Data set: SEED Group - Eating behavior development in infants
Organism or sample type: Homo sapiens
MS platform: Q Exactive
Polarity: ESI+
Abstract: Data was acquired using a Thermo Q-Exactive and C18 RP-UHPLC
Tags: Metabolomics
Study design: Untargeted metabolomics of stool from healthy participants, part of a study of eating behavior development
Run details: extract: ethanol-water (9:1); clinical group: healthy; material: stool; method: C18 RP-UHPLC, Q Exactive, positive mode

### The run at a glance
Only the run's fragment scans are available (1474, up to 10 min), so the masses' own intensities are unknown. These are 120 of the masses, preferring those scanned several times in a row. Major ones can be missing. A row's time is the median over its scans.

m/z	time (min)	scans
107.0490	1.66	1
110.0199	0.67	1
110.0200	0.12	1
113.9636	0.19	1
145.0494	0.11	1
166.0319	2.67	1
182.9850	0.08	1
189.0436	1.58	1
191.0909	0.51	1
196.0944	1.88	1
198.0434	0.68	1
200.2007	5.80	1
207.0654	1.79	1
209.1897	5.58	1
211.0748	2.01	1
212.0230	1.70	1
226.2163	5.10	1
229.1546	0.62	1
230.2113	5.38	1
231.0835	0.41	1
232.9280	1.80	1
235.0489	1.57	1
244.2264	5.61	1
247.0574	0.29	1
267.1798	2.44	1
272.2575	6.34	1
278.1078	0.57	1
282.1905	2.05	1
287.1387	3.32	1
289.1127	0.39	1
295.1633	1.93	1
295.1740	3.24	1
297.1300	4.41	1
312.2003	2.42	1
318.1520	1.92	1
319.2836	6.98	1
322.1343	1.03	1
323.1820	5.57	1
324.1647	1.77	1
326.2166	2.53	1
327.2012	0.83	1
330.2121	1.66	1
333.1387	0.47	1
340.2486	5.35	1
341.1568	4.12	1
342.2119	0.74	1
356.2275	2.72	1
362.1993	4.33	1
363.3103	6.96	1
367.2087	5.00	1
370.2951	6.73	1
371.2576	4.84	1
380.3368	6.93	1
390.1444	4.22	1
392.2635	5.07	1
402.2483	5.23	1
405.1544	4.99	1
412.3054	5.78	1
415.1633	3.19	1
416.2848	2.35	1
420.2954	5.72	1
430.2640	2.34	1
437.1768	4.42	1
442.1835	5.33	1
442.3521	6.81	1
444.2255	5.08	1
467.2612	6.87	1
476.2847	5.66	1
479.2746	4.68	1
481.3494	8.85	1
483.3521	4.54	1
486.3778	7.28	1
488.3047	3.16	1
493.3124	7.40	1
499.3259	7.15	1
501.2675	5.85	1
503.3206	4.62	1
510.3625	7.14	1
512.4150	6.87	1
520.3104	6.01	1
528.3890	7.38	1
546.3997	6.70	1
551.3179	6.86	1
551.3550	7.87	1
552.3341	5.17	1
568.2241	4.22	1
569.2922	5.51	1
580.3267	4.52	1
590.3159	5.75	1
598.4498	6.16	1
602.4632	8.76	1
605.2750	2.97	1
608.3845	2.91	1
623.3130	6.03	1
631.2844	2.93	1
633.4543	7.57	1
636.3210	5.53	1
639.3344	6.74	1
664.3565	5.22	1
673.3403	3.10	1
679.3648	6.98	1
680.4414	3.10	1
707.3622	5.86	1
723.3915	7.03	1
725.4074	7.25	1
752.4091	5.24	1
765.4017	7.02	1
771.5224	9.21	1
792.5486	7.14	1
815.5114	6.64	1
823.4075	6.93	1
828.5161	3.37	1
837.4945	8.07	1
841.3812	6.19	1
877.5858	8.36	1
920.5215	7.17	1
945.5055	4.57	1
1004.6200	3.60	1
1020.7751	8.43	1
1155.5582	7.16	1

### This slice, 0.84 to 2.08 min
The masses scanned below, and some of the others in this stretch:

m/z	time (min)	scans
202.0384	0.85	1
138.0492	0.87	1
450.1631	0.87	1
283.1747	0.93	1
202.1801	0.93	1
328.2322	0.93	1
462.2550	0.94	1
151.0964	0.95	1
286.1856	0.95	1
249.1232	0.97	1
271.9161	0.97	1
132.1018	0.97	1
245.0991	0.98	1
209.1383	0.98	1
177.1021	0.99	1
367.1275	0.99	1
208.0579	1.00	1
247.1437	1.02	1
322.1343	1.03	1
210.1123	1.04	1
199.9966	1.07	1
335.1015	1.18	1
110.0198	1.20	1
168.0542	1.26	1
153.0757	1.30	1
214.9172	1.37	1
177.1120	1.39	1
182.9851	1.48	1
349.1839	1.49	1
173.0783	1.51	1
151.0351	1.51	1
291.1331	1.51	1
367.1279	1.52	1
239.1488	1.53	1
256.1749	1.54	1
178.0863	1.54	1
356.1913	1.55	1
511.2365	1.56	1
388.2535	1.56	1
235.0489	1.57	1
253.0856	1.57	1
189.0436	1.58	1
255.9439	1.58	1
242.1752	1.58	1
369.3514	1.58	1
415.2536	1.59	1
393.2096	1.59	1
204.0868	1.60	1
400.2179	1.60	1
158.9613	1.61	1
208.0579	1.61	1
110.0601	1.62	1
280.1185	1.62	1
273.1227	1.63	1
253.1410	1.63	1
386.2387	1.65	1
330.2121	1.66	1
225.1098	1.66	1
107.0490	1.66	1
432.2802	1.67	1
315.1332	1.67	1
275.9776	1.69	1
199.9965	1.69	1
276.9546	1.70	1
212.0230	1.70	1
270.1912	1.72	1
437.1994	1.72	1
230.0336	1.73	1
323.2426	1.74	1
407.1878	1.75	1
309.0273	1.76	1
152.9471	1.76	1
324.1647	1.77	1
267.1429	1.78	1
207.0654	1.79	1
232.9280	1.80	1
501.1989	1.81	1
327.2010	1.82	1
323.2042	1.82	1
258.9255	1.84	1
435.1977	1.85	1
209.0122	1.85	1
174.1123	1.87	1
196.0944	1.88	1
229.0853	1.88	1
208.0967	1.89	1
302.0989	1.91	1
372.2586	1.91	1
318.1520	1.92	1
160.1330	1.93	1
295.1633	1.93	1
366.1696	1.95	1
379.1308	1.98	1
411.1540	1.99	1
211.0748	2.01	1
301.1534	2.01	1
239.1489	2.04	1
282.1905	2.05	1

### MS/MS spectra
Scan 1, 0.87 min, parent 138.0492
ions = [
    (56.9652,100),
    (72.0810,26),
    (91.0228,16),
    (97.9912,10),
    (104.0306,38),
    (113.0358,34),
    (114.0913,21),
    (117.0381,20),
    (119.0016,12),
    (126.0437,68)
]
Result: Not annotated.

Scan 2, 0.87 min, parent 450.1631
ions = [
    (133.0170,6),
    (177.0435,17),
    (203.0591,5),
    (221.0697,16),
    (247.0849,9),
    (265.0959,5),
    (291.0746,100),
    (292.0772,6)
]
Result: Likely metal adduct ion.

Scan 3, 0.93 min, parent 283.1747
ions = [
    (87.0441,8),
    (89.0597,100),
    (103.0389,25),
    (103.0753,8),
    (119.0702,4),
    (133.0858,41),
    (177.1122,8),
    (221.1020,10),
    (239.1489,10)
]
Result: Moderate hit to Hexaethylene glycol, OCCOCCOCCOCCOCCOCCO; C12H26O7 as [M+H]+. The formula is firmer than the structure. (Organic oxygen compounds / Organooxygen compounds).
Peak formulas, by exact mass:
- 239.1489 C10H23O6+ (C2H4O lost)
- 177.1122 C8H17O4+ (C4H10O3 lost)
- 89.0597 C4H9O2+ (C8H18O5 lost)
- 87.0441 C4H7O2+

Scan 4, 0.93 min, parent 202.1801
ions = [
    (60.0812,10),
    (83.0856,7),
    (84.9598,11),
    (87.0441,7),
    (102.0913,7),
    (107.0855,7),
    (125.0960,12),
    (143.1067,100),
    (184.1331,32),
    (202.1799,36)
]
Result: Ion formula C11H24NO2+; adduct and structure open.
Peak formulas, by exact mass:
- 202.1799 C11H24NO2+ precursor
- 143.1067 C8H15O2+ (C3H9N lost)
- 125.0960 C8H13O+
- 107.0855 C8H11+
- 102.0913 C5H12NO+ (C6H12O lost)
- 87.0441 C4H7O2+ (C7H17N lost)
- 83.0856 C6H11+ (C5H13NO2 lost)
- 60.0812 C3H10N+ (C8H14O2 lost)

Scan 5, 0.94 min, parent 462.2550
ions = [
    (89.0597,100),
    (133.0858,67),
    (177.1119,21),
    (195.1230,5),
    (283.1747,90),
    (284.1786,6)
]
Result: C18H40NO12+; most likely C18H36O12 as [M+NH4]+. No structure assigned. Class: Organooxygen compounds.
Candidates for C18H36O12 [M+NH4]+, with the chance of each:
- OCCOCCOCCOCCOCCOCCOC1OC(CO)C(O)C(O)C1O (in silico) 20%
- other 80%
Peak formulas, by exact mass:
- 283.1747 C12H27O7+ (C6H13NO5 lost)
- 195.1230 C8H19O5+
- 177.1119 C8H17O4+
- 89.0597 C4H9O2+

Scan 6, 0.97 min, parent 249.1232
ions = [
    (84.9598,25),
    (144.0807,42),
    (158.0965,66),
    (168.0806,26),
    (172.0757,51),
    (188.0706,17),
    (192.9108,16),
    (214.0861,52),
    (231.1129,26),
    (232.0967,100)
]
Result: C13H17N2O3+; most likely C13H16N2O3 as [M+H]+. No structure assigned.
Candidates for C13H16N2O3 [M+H]+, with the chance of each:
- 2-amino-3-[2-(2-hydroxyethyl)-1H-indol-3-yl]propanoic acid, NC(Cc1c(CCO)[nH]c2ccccc12)C(=O)O 19%
- NC(CC12OCCC1Nc1ccccc12)C(=O)O 3%
- NC(CC12CCOC1Nc1ccccc12)C(=O)O 3%
- other 75%
Peak formulas, by exact mass:
- 232.0967 C13H14NO3+ (NH3 lost)
- 231.1129 C13H15N2O2+ (H2O lost)
- 214.0861 C13H12NO2+ (H2O + NH3 lost)
- 188.0706 C11H10NO2+ (C2H7NO lost)
- 172.0757 C11H10NO+ (C2H7NO2 lost)
- 168.0806 C12H10N+
- 158.0965 C11H12N+ (C2H5NO3 lost)
- 144.0807 C10H10N+ (C3H7NO3 lost)

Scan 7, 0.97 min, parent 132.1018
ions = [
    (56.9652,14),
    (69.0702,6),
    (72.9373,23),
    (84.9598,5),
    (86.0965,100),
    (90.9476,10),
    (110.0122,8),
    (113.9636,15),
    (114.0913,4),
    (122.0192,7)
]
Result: C6H14NO2+; most likely C6H13NO2 as [M+H]+. No structure assigned. Class: Carboxylic acids and derivatives.
Candidates for C6H13NO2 [M+H]+, with the chance of each:
- Leucine, CC(C)CC(N)C(=O)O 25%
- Isoleucine, CCC(C)C(N)C(=O)O 12%
- Norleucine, CCCCC(N)C(=O)O 5%
- other 58%
Peak formulas, by exact mass:
- 114.0913 C6H12NO+ (H2O lost)
- 86.0965 C5H12N+ (CH2O2 lost)
- 69.0702 C5H9+ (CH5NO2 lost)

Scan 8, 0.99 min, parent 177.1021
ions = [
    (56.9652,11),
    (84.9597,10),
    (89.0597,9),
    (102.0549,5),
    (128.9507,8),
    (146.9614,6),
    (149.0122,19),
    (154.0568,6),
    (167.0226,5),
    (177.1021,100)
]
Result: Best ion formula, uncertain: C10H13N2O+.

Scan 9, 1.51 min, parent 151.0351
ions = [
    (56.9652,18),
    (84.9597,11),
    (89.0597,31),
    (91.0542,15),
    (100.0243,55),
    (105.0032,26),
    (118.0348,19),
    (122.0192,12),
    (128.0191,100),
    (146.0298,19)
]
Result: Probably not a sample metabolite as such: magnesium adduct ion, MgC5H7N2O2+. A better scan would help confirm this.

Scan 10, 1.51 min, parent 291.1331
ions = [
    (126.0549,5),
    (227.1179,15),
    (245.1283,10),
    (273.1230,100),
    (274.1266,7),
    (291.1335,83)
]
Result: C15H19N2O4+; most likely C15H18N2O4 as [M+H]+. No structure assigned.
Peak formulas, by exact mass:
- 291.1335 C15H19N2O4+ precursor
- 273.1230 C15H17N2O3+ (H2O lost)
- 245.1283 C14H17N2O2+ (CH2O2 lost)
- 227.1179 C14H15N2O+ (CH2O2 + H2O lost)
- 126.0549 C6H8NO2+ (C9H11NO2 lost)

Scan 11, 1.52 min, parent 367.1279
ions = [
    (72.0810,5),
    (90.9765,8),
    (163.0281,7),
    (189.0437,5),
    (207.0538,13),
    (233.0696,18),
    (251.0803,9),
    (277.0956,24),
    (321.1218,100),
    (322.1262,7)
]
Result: Neutral losses: CH2O2 to 321.1218. Ranked ion formulas (unconfirmed): C12H23N4O7S+ 0.25.

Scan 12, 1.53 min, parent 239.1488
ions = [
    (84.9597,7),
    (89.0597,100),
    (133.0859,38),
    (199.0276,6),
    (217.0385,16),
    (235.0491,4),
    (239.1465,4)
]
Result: Likely pentaethylene glycol, OCCOCCOCCOCCOCCO (C10H22O6, [M+H]+). Class: Organooxygen compounds.
Candidates for C10H22O6 [M+H]+, with the chance of each:
- pentaethylene glycol, OCCOCCOCCOCCOCCO 84%
- other 16%
Peak formulas, by exact mass:
- 239.1465 C10H23O6+ precursor
- 89.0597 C4H9O2+ (piece *CCOCCO)

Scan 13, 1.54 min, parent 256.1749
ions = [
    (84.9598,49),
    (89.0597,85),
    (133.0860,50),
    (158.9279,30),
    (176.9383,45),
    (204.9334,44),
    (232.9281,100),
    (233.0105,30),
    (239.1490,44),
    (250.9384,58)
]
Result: Elutes with scan 12, and the two masses fit one molecule, C10H22O6, as [M+H]+ there and [M+NH4]+ here. That would make the ion C10H26NO6+.

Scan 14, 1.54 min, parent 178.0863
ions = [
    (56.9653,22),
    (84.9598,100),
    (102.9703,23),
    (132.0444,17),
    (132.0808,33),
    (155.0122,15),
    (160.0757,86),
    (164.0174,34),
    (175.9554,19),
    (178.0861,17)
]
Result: C10H12NO2+; most likely C10H11NO2 as [M+H]+. No structure assigned. Much of the strong signal is not assigned to this ion.

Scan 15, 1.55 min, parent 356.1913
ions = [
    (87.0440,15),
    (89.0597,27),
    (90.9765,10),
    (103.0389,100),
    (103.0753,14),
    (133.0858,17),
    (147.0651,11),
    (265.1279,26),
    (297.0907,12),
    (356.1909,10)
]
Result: Best ion formula, uncertain: C14H30NO9+.
Candidates for C14H26O9 [M+NH4]+, with the chance of each:
- CCOC(=O)COCCOCCOCCOCCOCC(=O)O 11%
- other 89%
Peak formulas, by exact mass:
- 356.1909 C14H30NO9+ precursor
- 265.1279 C11H21O7+ (C3H9NO2 lost)
- 147.0651 C6H11O4+
- 103.0753 C5H11O2+
- 103.0389 C4H7O3+
- 89.0597 C4H9O2+
- 87.0440 C4H7O2+

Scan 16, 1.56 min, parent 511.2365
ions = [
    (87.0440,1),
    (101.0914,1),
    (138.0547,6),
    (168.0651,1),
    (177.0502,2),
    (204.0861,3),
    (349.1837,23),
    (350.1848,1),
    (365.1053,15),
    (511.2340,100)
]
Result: Neutral losses: C6H10O5 to 349.1837. Fragments with one fitting formula: 138.0547 C7H8NO2+, 87.0440 C4H7O2+.

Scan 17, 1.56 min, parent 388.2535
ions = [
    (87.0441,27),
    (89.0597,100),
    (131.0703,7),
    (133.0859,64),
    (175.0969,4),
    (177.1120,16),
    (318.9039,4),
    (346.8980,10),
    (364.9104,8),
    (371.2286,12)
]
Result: Likely Octaethylene glycol, OCCOCCOCCOCCOCCOCCOCCOCCO (C16H34O9, [M+NH4]+). Class: Organooxygen compounds.
Candidates for C16H34O9 [M+NH4]+, with the chance of each:
- Octaethylene glycol, OCCOCCOCCOCCOCCOCCOCCOCCO 88%
- other 12%
Peak formulas, by exact mass:
- 371.2286 C16H35O9+ (NH3 lost)
- 177.1120 C8H17O4+ (piece *CCOCCOCCOCCO)
- 175.0969 C8H15O4+
- 131.0703 C6H11O3+
- 89.0597 C4H9O2+ (piece *CCOCCO)
- 87.0441 C4H7O2+

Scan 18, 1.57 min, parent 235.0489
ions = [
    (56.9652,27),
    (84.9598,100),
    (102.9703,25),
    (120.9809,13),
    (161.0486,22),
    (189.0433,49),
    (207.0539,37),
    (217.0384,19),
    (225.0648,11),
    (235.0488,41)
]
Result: Probably not a sample metabolite as such: calcium adduct ion, CaC7H15O6+.

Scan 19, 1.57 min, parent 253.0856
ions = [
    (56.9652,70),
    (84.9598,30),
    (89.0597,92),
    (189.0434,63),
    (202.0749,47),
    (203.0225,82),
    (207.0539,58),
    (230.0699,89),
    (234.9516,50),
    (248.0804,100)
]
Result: Probably not a sample metabolite as such: calcium adduct ion, CaC10H17N2O3+.

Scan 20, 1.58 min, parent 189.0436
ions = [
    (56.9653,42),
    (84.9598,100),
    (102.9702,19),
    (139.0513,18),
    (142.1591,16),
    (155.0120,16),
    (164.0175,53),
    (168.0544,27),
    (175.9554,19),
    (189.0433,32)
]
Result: Probably not a sample metabolite as such: calcium adduct ion, CaC6H13O4+.

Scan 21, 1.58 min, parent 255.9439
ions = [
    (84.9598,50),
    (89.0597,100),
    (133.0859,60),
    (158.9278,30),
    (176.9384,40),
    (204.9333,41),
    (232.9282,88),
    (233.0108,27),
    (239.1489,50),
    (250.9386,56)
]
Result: Likely inorganic or metal-containing ion.

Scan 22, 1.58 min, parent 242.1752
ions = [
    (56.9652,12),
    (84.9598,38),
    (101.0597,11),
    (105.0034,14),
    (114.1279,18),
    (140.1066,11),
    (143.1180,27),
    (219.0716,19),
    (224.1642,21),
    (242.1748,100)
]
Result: Best ion formula, uncertain: C13H24NO3+. A better scan would help confirm this.

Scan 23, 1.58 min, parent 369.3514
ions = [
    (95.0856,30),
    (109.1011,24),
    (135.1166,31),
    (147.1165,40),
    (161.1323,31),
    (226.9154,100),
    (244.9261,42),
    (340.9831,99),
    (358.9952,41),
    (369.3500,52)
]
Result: C27H45+; most likely C27H48O2 as [M+H-2H2O]+. No structure assigned.

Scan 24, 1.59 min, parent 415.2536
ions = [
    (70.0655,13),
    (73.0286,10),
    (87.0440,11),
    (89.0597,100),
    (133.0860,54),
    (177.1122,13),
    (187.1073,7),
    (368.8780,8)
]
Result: Fragments with one fitting formula: 89.0597 C4H9O2+, 87.0440 C4H7O2+, 73.0286 C3H5O2+, 70.0655 C4H8N+.

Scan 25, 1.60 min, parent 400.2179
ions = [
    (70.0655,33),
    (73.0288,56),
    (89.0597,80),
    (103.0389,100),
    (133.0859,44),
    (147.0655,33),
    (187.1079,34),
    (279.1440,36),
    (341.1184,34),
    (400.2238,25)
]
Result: Best ion formula, uncertain: C16H34NO10+.
Peak formulas, by exact mass:
- 279.1440 C12H23O7+ (C4H11NO3 lost)
- 147.0655 C6H11O4+
- 103.0389 C4H7O3+
- 89.0597 C4H9O2+
- 73.0288 C3H5O2+

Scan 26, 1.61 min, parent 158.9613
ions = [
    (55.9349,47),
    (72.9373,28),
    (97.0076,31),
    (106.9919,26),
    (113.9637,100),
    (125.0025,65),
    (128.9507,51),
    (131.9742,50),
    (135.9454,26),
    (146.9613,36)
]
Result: Likely salt cluster ion.

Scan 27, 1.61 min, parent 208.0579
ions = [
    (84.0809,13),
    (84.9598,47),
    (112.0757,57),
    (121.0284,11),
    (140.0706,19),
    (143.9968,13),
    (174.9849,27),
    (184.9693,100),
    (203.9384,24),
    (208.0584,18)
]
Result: Ion formula C8H11NNaO4+; adduct and structure open. This ion alone may not settle the call. Much of the strong signal is not assigned to this ion.

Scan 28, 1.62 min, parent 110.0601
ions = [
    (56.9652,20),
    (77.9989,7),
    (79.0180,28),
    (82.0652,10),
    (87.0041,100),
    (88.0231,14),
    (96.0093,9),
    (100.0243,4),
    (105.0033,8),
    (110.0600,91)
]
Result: Ion formula C6H8NO+; adduct and structure open. Possibly formed in the source. Much of the strong signal is not assigned to this ion.

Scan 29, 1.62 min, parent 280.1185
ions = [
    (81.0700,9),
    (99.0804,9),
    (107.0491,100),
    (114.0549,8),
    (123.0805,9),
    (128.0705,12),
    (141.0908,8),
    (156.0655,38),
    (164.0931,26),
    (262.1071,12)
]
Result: C14H18NO5+; most likely C14H17NO5 as [M+H]+. No structure assigned.
Peak formulas, by exact mass:
- 262.1071 C14H16NO4+ (H2O lost)
- 156.0655 C7H10NO3+ (C7H8O2 lost)
- 141.0908 C8H13O2+ (C6H5NO3 lost)
- 128.0705 C6H10NO2+ (C8H8O3 lost)
- 123.0805 C8H11O+ (C6H7NO4 lost)
- 114.0549 C5H8NO2+ (C9H10O3 lost)
- 107.0491 C7H7O+ (C7H11NO4 lost)
- 99.0804 C6H11O+ (C8H7NO4 lost)
- 81.0700 C6H9+ (C8H9NO5 lost)

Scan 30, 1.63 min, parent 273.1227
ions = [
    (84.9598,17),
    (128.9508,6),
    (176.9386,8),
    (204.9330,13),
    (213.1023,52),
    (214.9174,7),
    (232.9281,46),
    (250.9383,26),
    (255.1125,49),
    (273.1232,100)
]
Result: C15H17N2O3+; most likely C15H16N2O3 as [M+H]+. No structure assigned.

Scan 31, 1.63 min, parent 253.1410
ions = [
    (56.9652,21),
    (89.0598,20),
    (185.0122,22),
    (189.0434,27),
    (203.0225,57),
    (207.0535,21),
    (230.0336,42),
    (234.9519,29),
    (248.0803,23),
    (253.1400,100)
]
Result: Best ion formula, uncertain: C12H22NaO4+. The call may need more than this one scan. Much of the strong signal is not assigned to this ion.

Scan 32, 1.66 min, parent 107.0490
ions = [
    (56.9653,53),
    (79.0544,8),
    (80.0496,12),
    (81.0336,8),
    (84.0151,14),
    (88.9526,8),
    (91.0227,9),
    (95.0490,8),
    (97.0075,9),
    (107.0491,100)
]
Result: Best ion formula, uncertain: C7H7O+. Possibly formed in the source.

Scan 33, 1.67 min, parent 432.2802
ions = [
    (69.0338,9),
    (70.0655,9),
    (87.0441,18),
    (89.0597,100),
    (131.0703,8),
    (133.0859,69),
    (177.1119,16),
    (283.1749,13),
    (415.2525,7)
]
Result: Likely Nonaethylene glycol, OCCOCCOCCOCCOCCOCCOCCOCCOCCO (C18H38O10, [M+NH4]+). Class: Organooxygen compounds.
Candidates for C18H38O10 [M+NH4]+, with the chance of each:
- Nonaethylene glycol, OCCOCCOCCOCCOCCOCCOCCOCCOCCO 86%
- other 14%
Peak formulas, by exact mass:
- 415.2525 C18H39O10+ (NH3 lost)
- 283.1749 C12H27O7+ (piece *OCCOCCOCCOCCOCCOCCO)
- 177.1119 C8H17O4+ (piece *CCOCCOCCOCCO)
- 131.0703 C6H11O3+
- 89.0597 C4H9O2+ (piece *CCOCCO)
- 87.0441 C4H7O2+
- 69.0338 C4H5O+

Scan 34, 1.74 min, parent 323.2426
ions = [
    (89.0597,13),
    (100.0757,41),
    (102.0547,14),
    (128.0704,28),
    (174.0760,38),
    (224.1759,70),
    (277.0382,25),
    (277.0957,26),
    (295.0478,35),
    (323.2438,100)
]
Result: Fragments with one fitting formula: 128.0704 C6H10NO2+, 102.0547 C4H8NO2+, 100.0757 C5H10NO+, 89.0597 C4H9O2+.

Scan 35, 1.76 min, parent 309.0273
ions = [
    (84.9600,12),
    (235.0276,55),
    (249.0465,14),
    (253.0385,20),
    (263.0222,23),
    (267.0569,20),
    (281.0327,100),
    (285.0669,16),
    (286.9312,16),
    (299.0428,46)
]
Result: Best ion formula, uncertain: C13H10ClN2O5+.
Peak formulas, by exact mass:
- 281.0327 C12H10ClN2O4+ (CO lost)
- 263.0222 C12H8ClN2O3+ (CH2O2 lost)
- 235.0276 C11H8ClN2O2+ (C2H2O3 lost)

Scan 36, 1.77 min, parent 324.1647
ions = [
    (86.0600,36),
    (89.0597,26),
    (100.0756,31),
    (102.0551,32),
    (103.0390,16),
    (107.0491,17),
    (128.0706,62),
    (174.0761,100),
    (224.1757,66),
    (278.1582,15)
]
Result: C13H26NO8+; most likely C13H25NO8 as [M+H]+. No structure assigned.
Candidates for C13H25NO8 [M+H]+, with the chance of each:
- CC(NC(=O)COCCOCCOCCOCCO)C(=O)O (in silico) 7%
- NC(CCC(=O)OCCOCCOCCOCCO)C(=O)O 4%
- other 89%
Peak formulas, by exact mass:
- 174.0761 C7H12NO4+ (C6H14O4 lost)
- 128.0706 C6H10NO2+ (C7H16O6 lost)
- 107.0491 C7H7O+
- 103.0390 C4H7O3+
- 102.0551 C4H8NO2+
- 100.0756 C5H10NO+
- 89.0597 C4H9O2+
- 86.0600 C4H8NO+

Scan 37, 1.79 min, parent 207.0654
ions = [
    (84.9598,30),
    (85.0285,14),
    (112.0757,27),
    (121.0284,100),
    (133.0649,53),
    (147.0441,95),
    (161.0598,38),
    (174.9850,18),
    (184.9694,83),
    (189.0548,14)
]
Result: Ion formula C11H11O4+; adduct and structure open.
Peak formulas, by exact mass:
- 189.0548 C11H9O3+ (H2O lost)
- 161.0598 C10H9O2+ (CH2O2 lost)
- 147.0441 C9H7O2+ (C2H4O2 lost)
- 133.0649 C9H9O+ (C2H2O3 lost)
- 121.0284 C7H5O2+ (C4H6O2 lost)
- 85.0285 C4H5O2+ (C7H6O2 lost)

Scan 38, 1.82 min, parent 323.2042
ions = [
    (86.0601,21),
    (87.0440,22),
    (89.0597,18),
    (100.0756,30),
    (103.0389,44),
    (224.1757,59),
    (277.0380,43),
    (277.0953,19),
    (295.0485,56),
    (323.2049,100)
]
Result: Fragments with one fitting formula: 103.0389 C4H7O3+, 100.0756 C5H10NO+, 89.0597 C4H9O2+, 87.0440 C4H7O2+, 86.0601 C4H8NO+.

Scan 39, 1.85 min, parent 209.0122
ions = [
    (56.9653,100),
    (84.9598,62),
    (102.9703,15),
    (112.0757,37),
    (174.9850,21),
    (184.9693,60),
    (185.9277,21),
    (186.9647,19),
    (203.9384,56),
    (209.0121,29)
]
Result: Probably not a sample metabolite as such: calcium adduct ion, CaC8H9O4+.

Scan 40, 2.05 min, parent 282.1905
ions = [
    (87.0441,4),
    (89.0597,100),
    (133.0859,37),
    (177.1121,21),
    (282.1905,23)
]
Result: Ion formula C12H28NO6+; adduct and structure open. Class: Organooxygen compounds.
Peak formulas, by exact mass:
- 282.1905 C12H28NO6+ precursor
- 177.1121 C8H17O4+ (C4H11NO2 lost)
- 89.0597 C4H9O2+ (C8H19NO4 lost)
- 87.0441 C4H7O2+

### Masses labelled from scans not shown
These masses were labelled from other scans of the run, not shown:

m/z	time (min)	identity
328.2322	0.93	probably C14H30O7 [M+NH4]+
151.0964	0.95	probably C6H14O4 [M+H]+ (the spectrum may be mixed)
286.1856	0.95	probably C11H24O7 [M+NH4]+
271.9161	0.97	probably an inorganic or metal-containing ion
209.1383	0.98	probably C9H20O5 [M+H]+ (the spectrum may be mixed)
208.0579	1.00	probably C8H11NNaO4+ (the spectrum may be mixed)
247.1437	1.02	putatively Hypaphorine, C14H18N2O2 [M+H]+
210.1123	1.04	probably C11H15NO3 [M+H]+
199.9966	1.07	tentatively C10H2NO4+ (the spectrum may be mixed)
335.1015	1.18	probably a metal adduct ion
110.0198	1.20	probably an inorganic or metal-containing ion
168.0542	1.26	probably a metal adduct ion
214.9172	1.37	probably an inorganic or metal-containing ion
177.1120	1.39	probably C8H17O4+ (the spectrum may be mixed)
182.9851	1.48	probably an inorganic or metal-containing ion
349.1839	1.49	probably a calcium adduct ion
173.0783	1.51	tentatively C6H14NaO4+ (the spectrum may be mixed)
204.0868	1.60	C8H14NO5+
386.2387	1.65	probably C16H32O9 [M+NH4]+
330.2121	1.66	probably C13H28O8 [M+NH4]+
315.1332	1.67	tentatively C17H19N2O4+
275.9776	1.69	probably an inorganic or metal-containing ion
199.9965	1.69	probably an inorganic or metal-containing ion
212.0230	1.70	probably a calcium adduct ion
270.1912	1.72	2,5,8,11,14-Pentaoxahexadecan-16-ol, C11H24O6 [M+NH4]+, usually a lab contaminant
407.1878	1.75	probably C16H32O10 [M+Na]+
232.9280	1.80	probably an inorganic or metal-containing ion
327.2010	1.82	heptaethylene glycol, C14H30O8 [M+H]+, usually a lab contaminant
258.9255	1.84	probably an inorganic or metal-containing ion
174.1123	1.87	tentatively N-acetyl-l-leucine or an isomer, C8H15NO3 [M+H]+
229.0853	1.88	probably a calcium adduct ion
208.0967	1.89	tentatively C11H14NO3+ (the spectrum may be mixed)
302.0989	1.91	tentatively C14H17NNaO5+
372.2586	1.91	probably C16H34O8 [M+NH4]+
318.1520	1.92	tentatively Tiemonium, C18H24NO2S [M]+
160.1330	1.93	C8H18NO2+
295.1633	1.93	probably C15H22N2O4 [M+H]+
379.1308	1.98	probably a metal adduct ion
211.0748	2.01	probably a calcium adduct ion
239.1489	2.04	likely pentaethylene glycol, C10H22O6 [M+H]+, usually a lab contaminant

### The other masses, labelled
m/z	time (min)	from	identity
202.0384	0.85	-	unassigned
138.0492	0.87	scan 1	unassigned
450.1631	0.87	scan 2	probably a metal adduct ion
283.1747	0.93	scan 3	tentatively Hexaethylene glycol or an isomer, C12H26O7 [M+H]+, usually a lab contaminant
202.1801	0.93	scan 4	C11H24NO2+
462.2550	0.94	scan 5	probably C18H36O12 [M+NH4]+
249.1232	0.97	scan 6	probably C13H16N2O3 [M+H]+
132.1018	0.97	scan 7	probably C6H13NO2 [M+H]+
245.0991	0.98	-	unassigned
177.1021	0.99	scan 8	tentatively C10H13N2O+
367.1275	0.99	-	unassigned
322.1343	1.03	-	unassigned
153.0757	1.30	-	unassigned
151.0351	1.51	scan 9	probably a magnesium adduct ion
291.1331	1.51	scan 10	probably C15H18N2O4 [M+H]+
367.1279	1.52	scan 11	unassigned
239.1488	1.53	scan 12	likely pentaethylene glycol, C10H22O6 [M+H]+, usually a lab contaminant
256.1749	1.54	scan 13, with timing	probably [M+NH4]+ of the molecule that gives 239.1488 (likely pentaethylene glycol), usually a lab contaminant
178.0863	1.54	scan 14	probably C10H11NO2 [M+H]+ (the spectrum may be mixed)
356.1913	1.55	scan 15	tentatively C14H30NO9+
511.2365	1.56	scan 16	unassigned
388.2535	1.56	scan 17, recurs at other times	likely Octaethylene glycol, C16H34O9 [M+NH4]+, usually a lab contaminant (perhaps background, or a peak's tail)
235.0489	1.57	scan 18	probably a calcium adduct ion
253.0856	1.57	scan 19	probably a calcium adduct ion
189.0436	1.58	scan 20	probably a calcium adduct ion
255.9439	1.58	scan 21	probably an inorganic or metal-containing ion
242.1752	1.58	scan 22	tentatively C13H24NO3+
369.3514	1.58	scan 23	probably C27H48O2 [M+H-2H2O]+
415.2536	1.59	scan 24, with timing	probably [M+H]+ of the molecule that gives 432.2802 (likely Nonaethylene glycol), usually a lab contaminant
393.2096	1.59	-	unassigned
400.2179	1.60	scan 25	tentatively C16H34NO10+
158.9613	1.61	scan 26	probably a salt cluster ion
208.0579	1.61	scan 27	probably C8H11NNaO4+ (the spectrum may be mixed)
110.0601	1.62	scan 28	probably C6H8NO+ (the spectrum may be mixed)
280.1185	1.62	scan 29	probably C14H17NO5 [M+H]+
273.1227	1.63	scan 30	probably C15H16N2O3 [M+H]+
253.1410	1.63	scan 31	tentatively C12H22NaO4+ (the spectrum may be mixed)
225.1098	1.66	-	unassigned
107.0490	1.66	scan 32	tentatively C7H7O+
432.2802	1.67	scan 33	likely Nonaethylene glycol, C18H38O10 [M+NH4]+, usually a lab contaminant
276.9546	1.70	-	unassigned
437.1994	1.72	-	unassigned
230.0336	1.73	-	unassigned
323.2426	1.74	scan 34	unassigned
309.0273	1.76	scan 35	tentatively C13H10ClN2O5+
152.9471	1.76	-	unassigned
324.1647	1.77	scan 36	probably C13H25NO8 [M+H]+
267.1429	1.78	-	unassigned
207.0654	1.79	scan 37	C11H11O4+
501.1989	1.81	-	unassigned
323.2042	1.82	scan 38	unassigned
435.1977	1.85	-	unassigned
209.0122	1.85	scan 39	probably a calcium adduct ion
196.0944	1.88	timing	probably [M+Na]+ of the molecule that gives 174.1123 (tentatively N-acetyl-l-leucine or an isomer)
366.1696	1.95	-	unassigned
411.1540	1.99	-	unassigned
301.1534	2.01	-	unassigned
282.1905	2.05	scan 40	C12H28NO6+

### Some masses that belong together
- At 1.53 min, 2 masses probably come from one molecule, likely pentaethylene glycol (C10H22O6), usually a lab contaminant: 239.1488 [M+H]+ and 256.1749 [M+NH4]+.
- At 1.67 min, 2 masses probably come from one molecule, likely Nonaethylene glycol (C18H38O10), usually a lab contaminant: 432.2802 [M+NH4]+ and 415.2536 [M+H]+.
- At 1.87 min, 2 masses probably come from one molecule, tentatively N-acetyl-l-leucine or an isomer (C8H15NO3): 174.1123 [M+H]+ and 196.0944 [M+Na]+.